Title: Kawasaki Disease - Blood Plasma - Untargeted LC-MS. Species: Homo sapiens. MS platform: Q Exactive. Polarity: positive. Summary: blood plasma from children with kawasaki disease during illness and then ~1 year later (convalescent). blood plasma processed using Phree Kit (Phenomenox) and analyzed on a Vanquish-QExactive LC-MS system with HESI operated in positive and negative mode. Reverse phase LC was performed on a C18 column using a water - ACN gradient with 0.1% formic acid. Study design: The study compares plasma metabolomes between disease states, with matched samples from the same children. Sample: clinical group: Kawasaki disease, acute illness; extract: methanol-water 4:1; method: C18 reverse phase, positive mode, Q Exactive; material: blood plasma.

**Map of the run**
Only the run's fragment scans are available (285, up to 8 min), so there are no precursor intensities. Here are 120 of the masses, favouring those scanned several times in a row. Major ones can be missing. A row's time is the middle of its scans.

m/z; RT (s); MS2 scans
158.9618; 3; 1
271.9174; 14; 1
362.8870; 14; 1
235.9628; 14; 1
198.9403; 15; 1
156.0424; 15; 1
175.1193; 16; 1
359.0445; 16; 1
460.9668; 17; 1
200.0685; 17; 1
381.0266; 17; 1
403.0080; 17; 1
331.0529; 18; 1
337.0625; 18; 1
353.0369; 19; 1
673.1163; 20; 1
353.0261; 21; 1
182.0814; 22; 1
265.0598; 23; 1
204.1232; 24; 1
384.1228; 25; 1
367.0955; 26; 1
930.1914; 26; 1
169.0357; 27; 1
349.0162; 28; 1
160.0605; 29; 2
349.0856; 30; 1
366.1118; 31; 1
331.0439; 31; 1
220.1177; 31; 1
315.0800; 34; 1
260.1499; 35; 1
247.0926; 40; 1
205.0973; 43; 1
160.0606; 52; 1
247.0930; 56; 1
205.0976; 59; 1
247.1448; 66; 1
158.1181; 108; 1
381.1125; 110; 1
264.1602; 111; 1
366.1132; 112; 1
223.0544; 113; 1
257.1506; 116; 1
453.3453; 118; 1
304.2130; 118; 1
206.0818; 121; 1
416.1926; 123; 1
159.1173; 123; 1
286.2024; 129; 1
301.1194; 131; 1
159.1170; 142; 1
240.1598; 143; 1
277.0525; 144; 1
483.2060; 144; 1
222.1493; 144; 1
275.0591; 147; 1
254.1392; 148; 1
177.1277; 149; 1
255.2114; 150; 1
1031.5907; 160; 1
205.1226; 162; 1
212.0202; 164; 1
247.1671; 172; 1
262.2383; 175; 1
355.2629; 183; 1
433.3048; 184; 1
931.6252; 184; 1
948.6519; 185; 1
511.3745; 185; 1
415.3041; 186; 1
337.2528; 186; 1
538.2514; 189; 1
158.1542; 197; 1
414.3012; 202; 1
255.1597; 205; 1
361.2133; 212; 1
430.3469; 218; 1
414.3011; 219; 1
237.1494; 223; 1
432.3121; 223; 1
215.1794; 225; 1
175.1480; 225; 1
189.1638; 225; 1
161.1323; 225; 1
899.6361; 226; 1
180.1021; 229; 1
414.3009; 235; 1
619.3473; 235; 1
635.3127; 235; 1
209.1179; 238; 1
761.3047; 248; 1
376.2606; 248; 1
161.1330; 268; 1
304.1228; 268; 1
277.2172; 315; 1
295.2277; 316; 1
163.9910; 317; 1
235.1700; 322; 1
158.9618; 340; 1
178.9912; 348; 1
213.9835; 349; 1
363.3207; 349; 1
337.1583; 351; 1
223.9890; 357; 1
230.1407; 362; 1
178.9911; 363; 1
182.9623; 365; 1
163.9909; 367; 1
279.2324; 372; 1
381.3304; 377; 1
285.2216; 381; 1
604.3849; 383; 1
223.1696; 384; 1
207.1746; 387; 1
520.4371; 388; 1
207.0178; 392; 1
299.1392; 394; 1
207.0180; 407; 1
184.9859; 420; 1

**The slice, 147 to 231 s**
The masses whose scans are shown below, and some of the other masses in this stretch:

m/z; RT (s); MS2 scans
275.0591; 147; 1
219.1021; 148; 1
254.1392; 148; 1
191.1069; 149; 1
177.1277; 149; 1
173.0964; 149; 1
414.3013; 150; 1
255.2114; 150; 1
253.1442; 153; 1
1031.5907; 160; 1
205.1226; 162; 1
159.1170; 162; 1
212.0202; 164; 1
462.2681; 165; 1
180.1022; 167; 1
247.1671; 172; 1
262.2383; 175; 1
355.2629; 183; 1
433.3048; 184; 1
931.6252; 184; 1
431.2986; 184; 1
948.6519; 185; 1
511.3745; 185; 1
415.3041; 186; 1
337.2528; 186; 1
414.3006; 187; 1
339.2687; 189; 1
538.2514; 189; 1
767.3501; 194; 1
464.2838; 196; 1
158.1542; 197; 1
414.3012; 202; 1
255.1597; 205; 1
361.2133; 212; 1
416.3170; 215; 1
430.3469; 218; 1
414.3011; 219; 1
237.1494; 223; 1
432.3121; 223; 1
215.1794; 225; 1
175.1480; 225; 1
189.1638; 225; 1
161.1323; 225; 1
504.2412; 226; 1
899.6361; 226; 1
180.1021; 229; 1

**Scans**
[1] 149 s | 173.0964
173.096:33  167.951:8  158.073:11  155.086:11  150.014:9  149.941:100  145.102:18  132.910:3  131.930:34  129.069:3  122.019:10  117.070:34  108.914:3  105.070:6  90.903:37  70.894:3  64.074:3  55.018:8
Composition C12H13O+; not identified further. Possibly formed in the source. Some main peaks are unassigned, so the spectrum may be mixed.

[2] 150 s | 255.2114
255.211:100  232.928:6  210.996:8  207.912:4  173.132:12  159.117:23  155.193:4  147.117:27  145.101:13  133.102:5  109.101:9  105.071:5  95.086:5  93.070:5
[M+H-2H2O]+ of C19H30O2; a weak lead is androst-5-en-3beta,17beta-diol, CC12CCC(O)CC1=CCC1C2CCC2(C)C(O)CCC12 or something close to it. Estimated probability 0.53.
Assigned peaks: m/z 93.070 C7H9+ loss of C12H18; m/z 95.086 C7H11+ loss of C12H16; m/z 105.071 C8H9+ loss of C11H18; m/z 109.101 C8H13+ loss of C11H14; m/z 133.102 C10H13+ loss of C9H14; m/z 145.101 C11H13+ loss of C8H14; m/z 147.117 C11H15+ loss of C8H12; m/z 159.117 C12H15+ loss of C7H12; m/z 173.132 C13H17+ loss of C6H10; m/z 255.211 C19H27+ (precursor)
Candidates for C19H30O2 [M+H-2H2O]+, with the chance of each: androst-5-en-3beta,17beta-diol, CC12CCC(O)CC1=CCC1C2CCC2(C)C(O)CCC12 (0.38); CC12C=CCC1C1C(O)CC3CC(O)CCC3(C)C1CC2 (0.13); Cetadiol, CC12CCC3C(CC=C4CC(O)CCC43C)C1CC(O)C2 (0.05); something else (0.44)

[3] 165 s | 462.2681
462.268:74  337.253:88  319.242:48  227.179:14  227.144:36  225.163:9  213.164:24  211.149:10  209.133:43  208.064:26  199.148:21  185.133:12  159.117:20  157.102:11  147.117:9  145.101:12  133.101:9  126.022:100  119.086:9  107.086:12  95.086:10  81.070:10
Tentative composition C26H40NO4S+. Estimated probability 0.64.
Assigned peaks: m/z 81.070 C6H9+; m/z 95.086 C7H11+; m/z 107.086 C8H11+; m/z 119.086 C9H11+; m/z 126.022 C2H8NO3S+; m/z 133.101 C10H13+; m/z 145.101 C11H13+; m/z 147.117 C11H15+; m/z 157.102 C12H13+; m/z 159.117 C12H15+; m/z 185.133 C14H17+; m/z 199.148 C15H19+; m/z 208.064 C7H14NO4S+; m/z 209.133 C16H17+; m/z 211.149 C16H19+; m/z 213.164 C16H21+; m/z 225.163 C17H21+; m/z 227.144 C16H19O+; m/z 227.179 C17H23+; m/z 319.242 C24H31+; m/z 337.253 C24H33O+ loss of C2H7NO3S; m/z 462.268 C26H40NO4S+ (precursor)

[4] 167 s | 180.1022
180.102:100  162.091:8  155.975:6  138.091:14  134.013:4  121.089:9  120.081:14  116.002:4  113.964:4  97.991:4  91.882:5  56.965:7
Tentative composition C10H14NO2+. This spectrum alone may not be enough to confirm it. Estimated probability 0.83.
Assigned peaks: m/z 120.081 C8H10N+ loss of C2H4O2; m/z 121.089 C8H11N+•; m/z 138.091 C8H12NO+ loss of C2H2O; m/z 162.091 C10H12NO+ loss of H2O; m/z 180.102 C10H14NO2+ (precursor)

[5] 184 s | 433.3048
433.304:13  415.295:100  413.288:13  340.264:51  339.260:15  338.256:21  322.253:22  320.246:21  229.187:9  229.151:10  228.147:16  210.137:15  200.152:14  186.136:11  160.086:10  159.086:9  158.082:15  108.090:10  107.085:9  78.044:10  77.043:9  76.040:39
Ranked ion formulas (unconfirmed): C23H42N2NaO4+, score 0.09. Losses from the precursor: H2O to 415.295. Low-mass fragments fit 107.085 C8H11+, 76.040 C2H6NO2+.

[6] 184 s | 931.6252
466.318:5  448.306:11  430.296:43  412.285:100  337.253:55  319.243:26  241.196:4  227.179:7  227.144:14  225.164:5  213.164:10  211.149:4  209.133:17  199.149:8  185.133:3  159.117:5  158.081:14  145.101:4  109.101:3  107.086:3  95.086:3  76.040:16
Composition C52H87N2O12+; not identified further. Estimated probability 1.00. Class: Steroids and steroid derivatives.
Assigned peaks: m/z 76.040 C2H6NO2+; m/z 158.081 C7H12NO3+; m/z 159.117 C12H15+; m/z 199.149 C15H19+; m/z 209.133 C16H17+; m/z 211.149 C16H19+; m/z 213.164 C16H21+; m/z 225.164 C17H21+; m/z 227.144 C16H19O+; m/z 227.179 C17H23+; m/z 241.196 C18H25+; m/z 319.243 C24H31+; m/z 337.253 C24H33O+; m/z 412.285 C26H38NO3+; m/z 430.296 C26H40NO4+; m/z 448.306 C26H42NO5+; m/z 466.318 C26H44NO6+

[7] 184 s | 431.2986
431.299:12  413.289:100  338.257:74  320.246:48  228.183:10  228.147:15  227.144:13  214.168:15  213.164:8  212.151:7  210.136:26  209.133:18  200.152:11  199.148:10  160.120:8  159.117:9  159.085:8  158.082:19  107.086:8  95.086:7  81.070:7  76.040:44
Composition C26H40NO4+; not identified further. What was isolated is the M+1 isotope of that ion.

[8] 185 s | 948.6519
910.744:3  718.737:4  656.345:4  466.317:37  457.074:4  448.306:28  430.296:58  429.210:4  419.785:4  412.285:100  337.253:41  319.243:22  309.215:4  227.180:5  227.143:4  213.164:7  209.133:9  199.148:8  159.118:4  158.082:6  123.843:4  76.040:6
Composition C52H90N3O12+; not identified further. This ion alone may not settle the call. Estimated probability 0.96.
Assigned peaks: m/z 76.040 C2H6NO2+; m/z 158.082 C7H12NO3+; m/z 199.148 C15H19+; m/z 209.133 C16H17+; m/z 213.164 C16H21+; m/z 227.143 C16H19O+; m/z 227.180 C17H23+; m/z 319.243 C24H31+; m/z 337.253 C24H33O+; m/z 412.285 C26H38NO3+; m/z 430.296 C26H40NO4+; m/z 448.306 C26H42NO5+; m/z 466.317 C26H44NO6+

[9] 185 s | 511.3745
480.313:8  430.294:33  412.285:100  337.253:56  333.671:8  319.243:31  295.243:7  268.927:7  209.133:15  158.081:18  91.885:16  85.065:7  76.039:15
Likely formula C28H47NO6 ([M+NH4]+, ion C28H51N2O6+). Estimated probability 0.81. Class: Steroids and steroid derivatives.
Assigned peaks: m/z 76.039 C2H6NO2+; m/z 85.065 C5H9O+; m/z 158.081 C7H12NO3+; m/z 209.133 C16H17+; m/z 412.285 C26H38NO3+; m/z 430.294 C26H40NO4+

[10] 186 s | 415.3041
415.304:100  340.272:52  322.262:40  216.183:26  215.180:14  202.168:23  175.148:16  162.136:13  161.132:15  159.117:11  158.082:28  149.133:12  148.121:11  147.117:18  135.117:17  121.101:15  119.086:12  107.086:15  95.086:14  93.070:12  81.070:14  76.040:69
Losses from the precursor: C2H5NO2 to 340.272. Low-mass fragments fit 161.132 C12H17+, 159.117 C12H15+, 149.133 C11H17+, 147.117 C11H15+, 135.117 C10H15+, 121.101 C9H13+, 119.086 C9H11+, 107.086 C8H11+, 95.086 C7H11+, 93.070 C7H9+, 81.070 C6H9+, 76.040 C2H6NO2+.

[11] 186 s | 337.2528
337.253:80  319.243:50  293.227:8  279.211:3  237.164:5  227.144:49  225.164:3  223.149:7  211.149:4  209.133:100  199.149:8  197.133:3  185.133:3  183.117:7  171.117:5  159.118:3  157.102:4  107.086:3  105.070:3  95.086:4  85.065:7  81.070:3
Tentative composition C24H33O+. Possibly formed in the source. Estimated probability 0.84.
Assigned peaks: m/z 85.065 C5H9O+; m/z 157.102 C12H13+ loss of C12H20O; m/z 171.117 C13H15+ loss of C11H18O; m/z 183.117 C14H15+ loss of C10H18O; m/z 199.149 C15H19+ loss of C9H14O; m/z 209.133 C16H17+ loss of C8H16O; m/z 211.149 C16H19+ loss of C8H14O; m/z 223.149 C17H19+ loss of C7H14O; m/z 227.144 C16H19O+ loss of C8H14; m/z 237.164 C18H21+ loss of C6H12O; m/z 293.227 C22H29+ loss of C2H4O; m/z 319.243 C24H31+ loss of H2O; m/z 337.253 C24H33O+ (precursor)

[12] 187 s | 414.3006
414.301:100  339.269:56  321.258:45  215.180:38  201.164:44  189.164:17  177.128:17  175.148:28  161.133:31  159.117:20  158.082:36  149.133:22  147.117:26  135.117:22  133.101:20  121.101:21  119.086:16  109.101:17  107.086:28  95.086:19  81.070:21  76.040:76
[M+H-2H2O]+ of Glycoursodeoxycholic acid (C26H43NO5); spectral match. CC(CCC(=O)NCC(=O)O)C1CCC2C3C(O)CC4CC(O)CCC4(C)C3CCC12C.
Assigned peaks: m/z 76.040 C2H6NO2+; m/z 81.070 C6H9+; m/z 95.086 C7H11+; m/z 107.086 C8H11+; m/z 109.101 C8H13+; m/z 119.086 C9H11+; m/z 121.101 C9H13+; m/z 133.101 C10H13+; m/z 135.117 C10H15+; m/z 147.117 C11H15+; m/z 149.133 C11H17+; m/z 158.082 C7H12NO3+ (piece *C(C)CCC(=O)NCC(=O)O); m/z 159.117 C12H15+; m/z 161.133 C12H17+; m/z 175.148 C13H19+; m/z 177.128 C12H17O+; m/z 189.164 C14H21+; m/z 201.164 C15H21+; m/z 215.180 C16H23+ loss of C10H17NO3; m/z 321.258 C24H33+ loss of C2H7NO3; m/z 339.269 C24H35O+ loss of C2H5NO2; m/z 414.301 C26H40NO3+ (precursor)

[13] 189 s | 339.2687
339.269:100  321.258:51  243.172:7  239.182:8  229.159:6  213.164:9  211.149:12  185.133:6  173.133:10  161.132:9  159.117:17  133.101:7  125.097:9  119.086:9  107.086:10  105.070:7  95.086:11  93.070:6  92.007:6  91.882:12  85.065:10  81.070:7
Tentative composition C24H35O+. Estimated probability 0.71.
Assigned peaks: m/z 81.070 C6H9+; m/z 85.065 C5H9O+; m/z 93.070 C7H9+; m/z 95.086 C7H11+; m/z 105.070 C8H9+; m/z 107.086 C8H11+; m/z 119.086 C9H11+; m/z 125.097 C8H13O+; m/z 133.101 C10H13+; m/z 159.117 C12H15+ loss of C12H20O; m/z 161.132 C12H17+ loss of C12H18O; m/z 173.133 C13H17+ loss of C11H18O; m/z 185.133 C14H17+ loss of C10H18O; m/z 211.149 C16H19+ loss of C8H16O; m/z 213.164 C16H21+ loss of C8H14O; m/z 229.159 C16H21O+ loss of C8H14; m/z 239.182 C18H23+ loss of C6H12O; m/z 321.258 C24H33+ loss of H2O; m/z 339.269 C24H35O+ (precursor)

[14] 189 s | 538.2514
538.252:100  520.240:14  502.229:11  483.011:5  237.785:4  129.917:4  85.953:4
Losses from the precursor: H2O to 520.240, 2 H2O to 502.229.

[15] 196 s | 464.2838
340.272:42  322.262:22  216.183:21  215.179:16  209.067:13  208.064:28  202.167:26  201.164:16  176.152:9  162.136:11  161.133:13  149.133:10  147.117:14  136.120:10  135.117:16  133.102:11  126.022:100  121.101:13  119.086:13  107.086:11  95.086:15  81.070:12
Composition C26H42NO4S+; not identified further. Estimated probability 0.97. Class: Steroids and steroid derivatives.
Assigned peaks: m/z 81.070 C6H9+; m/z 95.086 C7H11+; m/z 107.086 C8H11+; m/z 119.086 C9H11+; m/z 121.101 C9H13+; m/z 126.022 C2H8NO3S+; m/z 133.102 C10H13+; m/z 135.117 C10H15+; m/z 147.117 C11H15+; m/z 149.133 C11H17+; m/z 161.133 C12H17+; m/z 201.164 C15H21+; m/z 208.064 C7H14NO4S+; m/z 215.179 C16H23+

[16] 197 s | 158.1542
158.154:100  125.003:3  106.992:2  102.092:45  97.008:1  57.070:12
Likely formula C9H19NO ([M+H]+, ion C9H20NO+). Estimated probability 0.97.
Assigned peaks: m/z 57.070 C4H9+ loss of C5H11NO; m/z 102.092 C5H12NO+ loss of C4H8; m/z 158.154 C9H20NO+ (precursor)

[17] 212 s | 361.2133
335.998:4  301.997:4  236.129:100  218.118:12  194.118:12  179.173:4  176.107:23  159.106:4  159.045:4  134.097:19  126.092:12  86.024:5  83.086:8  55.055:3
Ranked ion formulas (unconfirmed): C20H29N2O4+, score 0.59. If right, neutral C20H28N2O4, [M+H]+. If C20H29N2O4+: peaks explained: 236.129 C13H18NO3+, 218.118 C13H16NO2+, 194.118 C11H16NO2+, 176.107 C11H14NO+, 159.045 C10H7O2+, 134.097 C9H12N+, 126.092 C7H12NO+, 86.024 C3H4NO2+, 83.086 C6H11+.

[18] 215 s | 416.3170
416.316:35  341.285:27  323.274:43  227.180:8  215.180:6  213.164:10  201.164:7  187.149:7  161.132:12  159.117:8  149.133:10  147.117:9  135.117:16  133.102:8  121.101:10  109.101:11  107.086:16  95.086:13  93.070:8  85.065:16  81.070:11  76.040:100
Composition C26H42NO3+; not identified further. Estimated probability 1.00.
Assigned peaks: m/z 76.040 C2H6NO2+; m/z 81.070 C6H9+; m/z 85.065 C5H9O+; m/z 93.070 C7H9+; m/z 95.086 C7H11+; m/z 107.086 C8H11+; m/z 109.101 C8H13+; m/z 121.101 C9H13+; m/z 133.102 C10H13+; m/z 135.117 C10H15+; m/z 147.117 C11H15+; m/z 149.133 C11H17+; m/z 159.117 C12H15+; m/z 161.132 C12H17+; m/z 187.149 C14H19+; m/z 201.164 C15H21+; m/z 213.164 C16H21+; m/z 215.180 C16H23+; m/z 227.180 C17H23+ loss of C9H19NO3; m/z 323.274 C24H35+ loss of C2H7NO3; m/z 341.285 C24H37O+ loss of C2H5NO2; m/z 416.316 C26H42NO3+ (precursor)

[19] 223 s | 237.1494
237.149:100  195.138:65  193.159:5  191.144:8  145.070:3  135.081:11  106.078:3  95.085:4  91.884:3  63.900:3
Composition C14H21O3+; not identified further. Estimated probability 0.99.
Assigned peaks: m/z 95.085 C7H11+ loss of C7H10O3; m/z 135.081 C9H11O+ loss of C5H10O2; m/z 191.144 C13H19O+ loss of CH2O2; m/z 193.159 C13H21O+ loss of CO2; m/z 195.138 C12H19O2+ loss of C2H2O; m/z 237.149 C14H21O3+ (precursor)

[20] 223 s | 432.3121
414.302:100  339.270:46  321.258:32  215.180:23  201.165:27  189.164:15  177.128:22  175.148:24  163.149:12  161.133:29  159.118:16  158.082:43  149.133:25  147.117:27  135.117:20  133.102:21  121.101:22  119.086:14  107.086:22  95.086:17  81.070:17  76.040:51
Composition C26H42NO4+; not identified further. Estimated probability 1.00. Class: Steroids and steroid derivatives. Possibly formed in the source.
Assigned peaks: m/z 76.040 C2H6NO2+; m/z 81.070 C6H9+; m/z 95.086 C7H11+; m/z 107.086 C8H11+; m/z 119.086 C9H11+; m/z 121.101 C9H13+; m/z 133.102 C10H13+; m/z 135.117 C10H15+; m/z 147.117 C11H15+; m/z 149.133 C11H17+; m/z 158.082 C7H12NO3+; m/z 159.118 C12H15+; m/z 161.133 C12H17+; m/z 163.149 C12H19+; m/z 175.148 C13H19+; m/z 177.128 C12H17O+; m/z 189.164 C14H21+; m/z 201.165 C15H21+; m/z 215.180 C16H23+; m/z 321.258 C24H33+; m/z 339.270 C24H35O+ loss of C2H7NO3; m/z 414.302 C26H40NO3+ loss of H2O

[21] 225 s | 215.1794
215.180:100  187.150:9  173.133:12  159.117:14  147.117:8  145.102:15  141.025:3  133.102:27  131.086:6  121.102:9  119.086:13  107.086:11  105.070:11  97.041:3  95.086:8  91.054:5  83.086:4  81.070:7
Composition C16H23+; not identified further. Estimated probability 1.00.
Assigned peaks: m/z 81.070 C6H9+ loss of C10H14; m/z 83.086 C6H11+ loss of C10H12; m/z 91.054 C7H7+ loss of C9H16; m/z 95.086 C7H11+ loss of C9H12; m/z 105.070 C8H9+ loss of C8H14; m/z 107.086 C8H11+ loss of C8H12; m/z 119.086 C9H11+ loss of C7H12; m/z 121.102 C9H13+ loss of C7H10; m/z 131.086 C10H11+ loss of C6H12; m/z 133.102 C10H13+ loss of C6H10; m/z 145.102 C11H13+ loss of C5H10; m/z 147.117 C11H15+ loss of C5H8; m/z 159.117 C12H15+ loss of C4H8; m/z 173.133 C13H17+ loss of C3H6; m/z 187.150 C14H19+ loss of C2H4; m/z 215.180 C16H23+ (precursor)

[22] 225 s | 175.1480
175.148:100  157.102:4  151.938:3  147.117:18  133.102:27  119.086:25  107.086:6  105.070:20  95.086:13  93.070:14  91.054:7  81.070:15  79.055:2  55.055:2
Composition C13H19+; not identified further. Estimated probability 1.00.
Assigned peaks: m/z 55.055 C4H7+ loss of C9H12; m/z 79.055 C6H7+ loss of C7H12; m/z 81.070 C6H9+ loss of C7H10; m/z 91.054 C7H7+ loss of C6H12; m/z 93.070 C7H9+ loss of C6H10; m/z 95.086 C7H11+ loss of C6H8; m/z 105.070 C8H9+ loss of C5H10; m/z 107.086 C8H11+ loss of C5H8; m/z 119.086 C9H11+ loss of C4H8; m/z 133.102 C10H13+ loss of C3H6; m/z 147.117 C11H15+ loss of C2H4; m/z 175.148 C13H19+ (precursor)
Candidates for C13H20O [M+H-H2O]+, with the chance of each: 2,5,5-trimethyl-1,3,6,7-tetrahydronaphthalen-2-ol, CC1(O)CC=C2C(=CCCC2(C)C)C1 (0.12); CC1=CC2=CC(O)CC(C)(C)C2CC1 (in silico) (0.03); something else (0.85)

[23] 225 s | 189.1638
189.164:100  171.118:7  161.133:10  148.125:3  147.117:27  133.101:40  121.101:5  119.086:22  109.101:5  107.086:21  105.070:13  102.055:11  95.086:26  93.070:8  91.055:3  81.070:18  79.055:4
Composition C14H21+; not identified further. Estimated probability 1.00.
Assigned peaks: m/z 79.055 C6H7+ loss of C8H14; m/z 81.070 C6H9+ loss of C8H12; m/z 91.055 C7H7+ loss of C7H14; m/z 93.070 C7H9+ loss of C7H12; m/z 95.086 C7H11+ loss of C7H10; m/z 105.070 C8H9+ loss of C6H12; m/z 107.086 C8H11+ loss of C6H10; m/z 109.101 C8H13+ loss of C6H8; m/z 119.086 C9H11+ loss of C5H10; m/z 121.101 C9H13+ loss of C5H8; m/z 133.101 C10H13+ loss of C4H8; m/z 147.117 C11H15+ loss of C3H6; m/z 161.133 C12H17+ loss of C2H4; m/z 189.164 C14H21+ (precursor)

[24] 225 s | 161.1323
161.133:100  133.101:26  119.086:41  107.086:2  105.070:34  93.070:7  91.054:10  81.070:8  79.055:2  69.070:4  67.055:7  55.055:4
Composition C12H17+; not identified further. Estimated probability 0.99.
Assigned peaks: m/z 55.055 C4H7+ loss of C8H10; m/z 67.055 C5H7+ loss of C7H10; m/z 69.070 C5H9+ loss of C7H8; m/z 79.055 C6H7+ loss of C6H10; m/z 81.070 C6H9+ loss of C6H8; m/z 91.054 C7H7+ loss of C5H10; m/z 93.070 C7H9+ loss of C5H8; m/z 105.070 C8H9+ loss of C4H8; m/z 107.086 C8H11+ loss of C4H6; m/z 119.086 C9H11+ loss of C3H6; m/z 133.101 C10H13+ loss of C2H4; m/z 161.133 C12H17+ (precursor)

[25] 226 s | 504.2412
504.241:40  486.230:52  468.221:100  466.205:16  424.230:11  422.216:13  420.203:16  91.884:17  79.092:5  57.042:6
Ranked ion formulas (unconfirmed): C21H39NNaO11+, score 0.68; C27H38NO6S+, score 0.26. If right, neutral C21H39NO11, [M+Na]+. If C21H39NNaO11+: peaks explained: 486.230 C21H37NNaO10+, 424.230 C20H35NNaO7+. Losses from the precursor: H2O to 486.230, 2 H2O to 468.221.

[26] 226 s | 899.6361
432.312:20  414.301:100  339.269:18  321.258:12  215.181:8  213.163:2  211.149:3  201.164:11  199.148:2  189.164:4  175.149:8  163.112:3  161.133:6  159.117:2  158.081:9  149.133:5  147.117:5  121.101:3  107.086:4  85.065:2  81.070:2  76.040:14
Composition C52H87N2O10+; not identified further. Estimated probability 1.00.
Assigned peaks: m/z 76.040 C2H6NO2+; m/z 107.086 C8H11+; m/z 147.117 C11H15+; m/z 149.133 C11H17+; m/z 158.081 C7H12NO3+; m/z 161.133 C12H17+; m/z 175.149 C13H19+; m/z 201.164 C15H21+; m/z 215.181 C16H23+; m/z 321.258 C24H33+; m/z 339.269 C24H35O+; m/z 414.301 C26H40NO3+; m/z 432.312 C26H42NO4+

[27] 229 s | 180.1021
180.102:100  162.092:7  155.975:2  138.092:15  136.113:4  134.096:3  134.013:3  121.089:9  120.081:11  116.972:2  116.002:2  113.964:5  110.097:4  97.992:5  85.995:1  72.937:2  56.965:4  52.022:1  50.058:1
Composition C10H14NO2+; not identified further. Estimated probability 0.99.
Assigned peaks: m/z 110.097 C7H12N+ loss of C3H2O2; m/z 120.081 C8H10N+ loss of C2H4O2; m/z 121.089 C8H11N+•; m/z 134.096 C9H12N+ loss of CH2O2; m/z 136.113 C9H14N+ loss of CO2; m/z 138.092 C8H12NO+ loss of C2H2O; m/z 162.092 C10H12NO+ loss of H2O; m/z 180.102 C10H14NO2+ (precursor)

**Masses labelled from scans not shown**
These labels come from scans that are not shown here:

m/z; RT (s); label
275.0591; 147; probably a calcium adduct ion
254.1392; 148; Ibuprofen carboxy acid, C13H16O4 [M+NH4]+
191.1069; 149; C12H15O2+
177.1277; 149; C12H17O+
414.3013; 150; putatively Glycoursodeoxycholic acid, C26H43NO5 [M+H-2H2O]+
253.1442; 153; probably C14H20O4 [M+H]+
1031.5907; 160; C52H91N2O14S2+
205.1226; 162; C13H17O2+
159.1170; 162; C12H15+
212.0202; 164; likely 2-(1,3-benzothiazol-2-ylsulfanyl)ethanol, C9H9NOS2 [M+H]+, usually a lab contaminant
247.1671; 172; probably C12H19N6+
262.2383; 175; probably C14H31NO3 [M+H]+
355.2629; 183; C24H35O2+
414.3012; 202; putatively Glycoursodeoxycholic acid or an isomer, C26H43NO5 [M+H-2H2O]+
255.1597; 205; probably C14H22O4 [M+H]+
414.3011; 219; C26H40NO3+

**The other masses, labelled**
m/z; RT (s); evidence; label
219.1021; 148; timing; probably [M+H-H2O]+ of the molecule that gives 254.1392 (Ibuprofen carboxy acid)
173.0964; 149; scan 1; probably C12H13O+ (the spectrum may be mixed)
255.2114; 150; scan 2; tentatively androst-5-en-3beta,17beta-diol or an isomer, C19H30O2 [M+H-2H2O]+
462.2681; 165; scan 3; tentatively C26H40NO4S+
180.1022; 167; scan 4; tentatively C10H14NO2+
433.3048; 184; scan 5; not assigned
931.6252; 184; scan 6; C52H87N2O12+
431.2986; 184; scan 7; perhaps an isotope peak of C26H40NO4+
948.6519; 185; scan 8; probably C52H90N3O12+
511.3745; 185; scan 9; probably C28H47NO6 [M+NH4]+
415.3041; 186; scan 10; not assigned
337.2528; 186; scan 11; tentatively C24H33O+
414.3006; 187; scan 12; putatively Glycoursodeoxycholic acid, C26H43NO5 [M+H-2H2O]+
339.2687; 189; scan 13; tentatively C24H35O+
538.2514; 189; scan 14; not assigned
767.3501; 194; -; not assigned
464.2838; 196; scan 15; C26H42NO4S+
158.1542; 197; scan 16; probably C9H19NO [M+H]+
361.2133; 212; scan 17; not assigned
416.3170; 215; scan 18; C26H42NO3+
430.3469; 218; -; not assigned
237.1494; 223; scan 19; C14H21O3+
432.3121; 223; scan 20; C26H42NO4+
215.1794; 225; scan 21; C16H23+
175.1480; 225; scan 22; C13H19+
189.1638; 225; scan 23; C14H21+
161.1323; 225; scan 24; C12H17+
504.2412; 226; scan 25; not assigned
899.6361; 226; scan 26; C52H87N2O10+
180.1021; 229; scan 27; C10H14NO2+

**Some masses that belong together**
- At 148 s, 2 masses probably come from one molecule, Ibuprofen carboxy acid (C13H16O4): 254.1392 [M+NH4]+ and 219.1021 [M+H-H2O]+.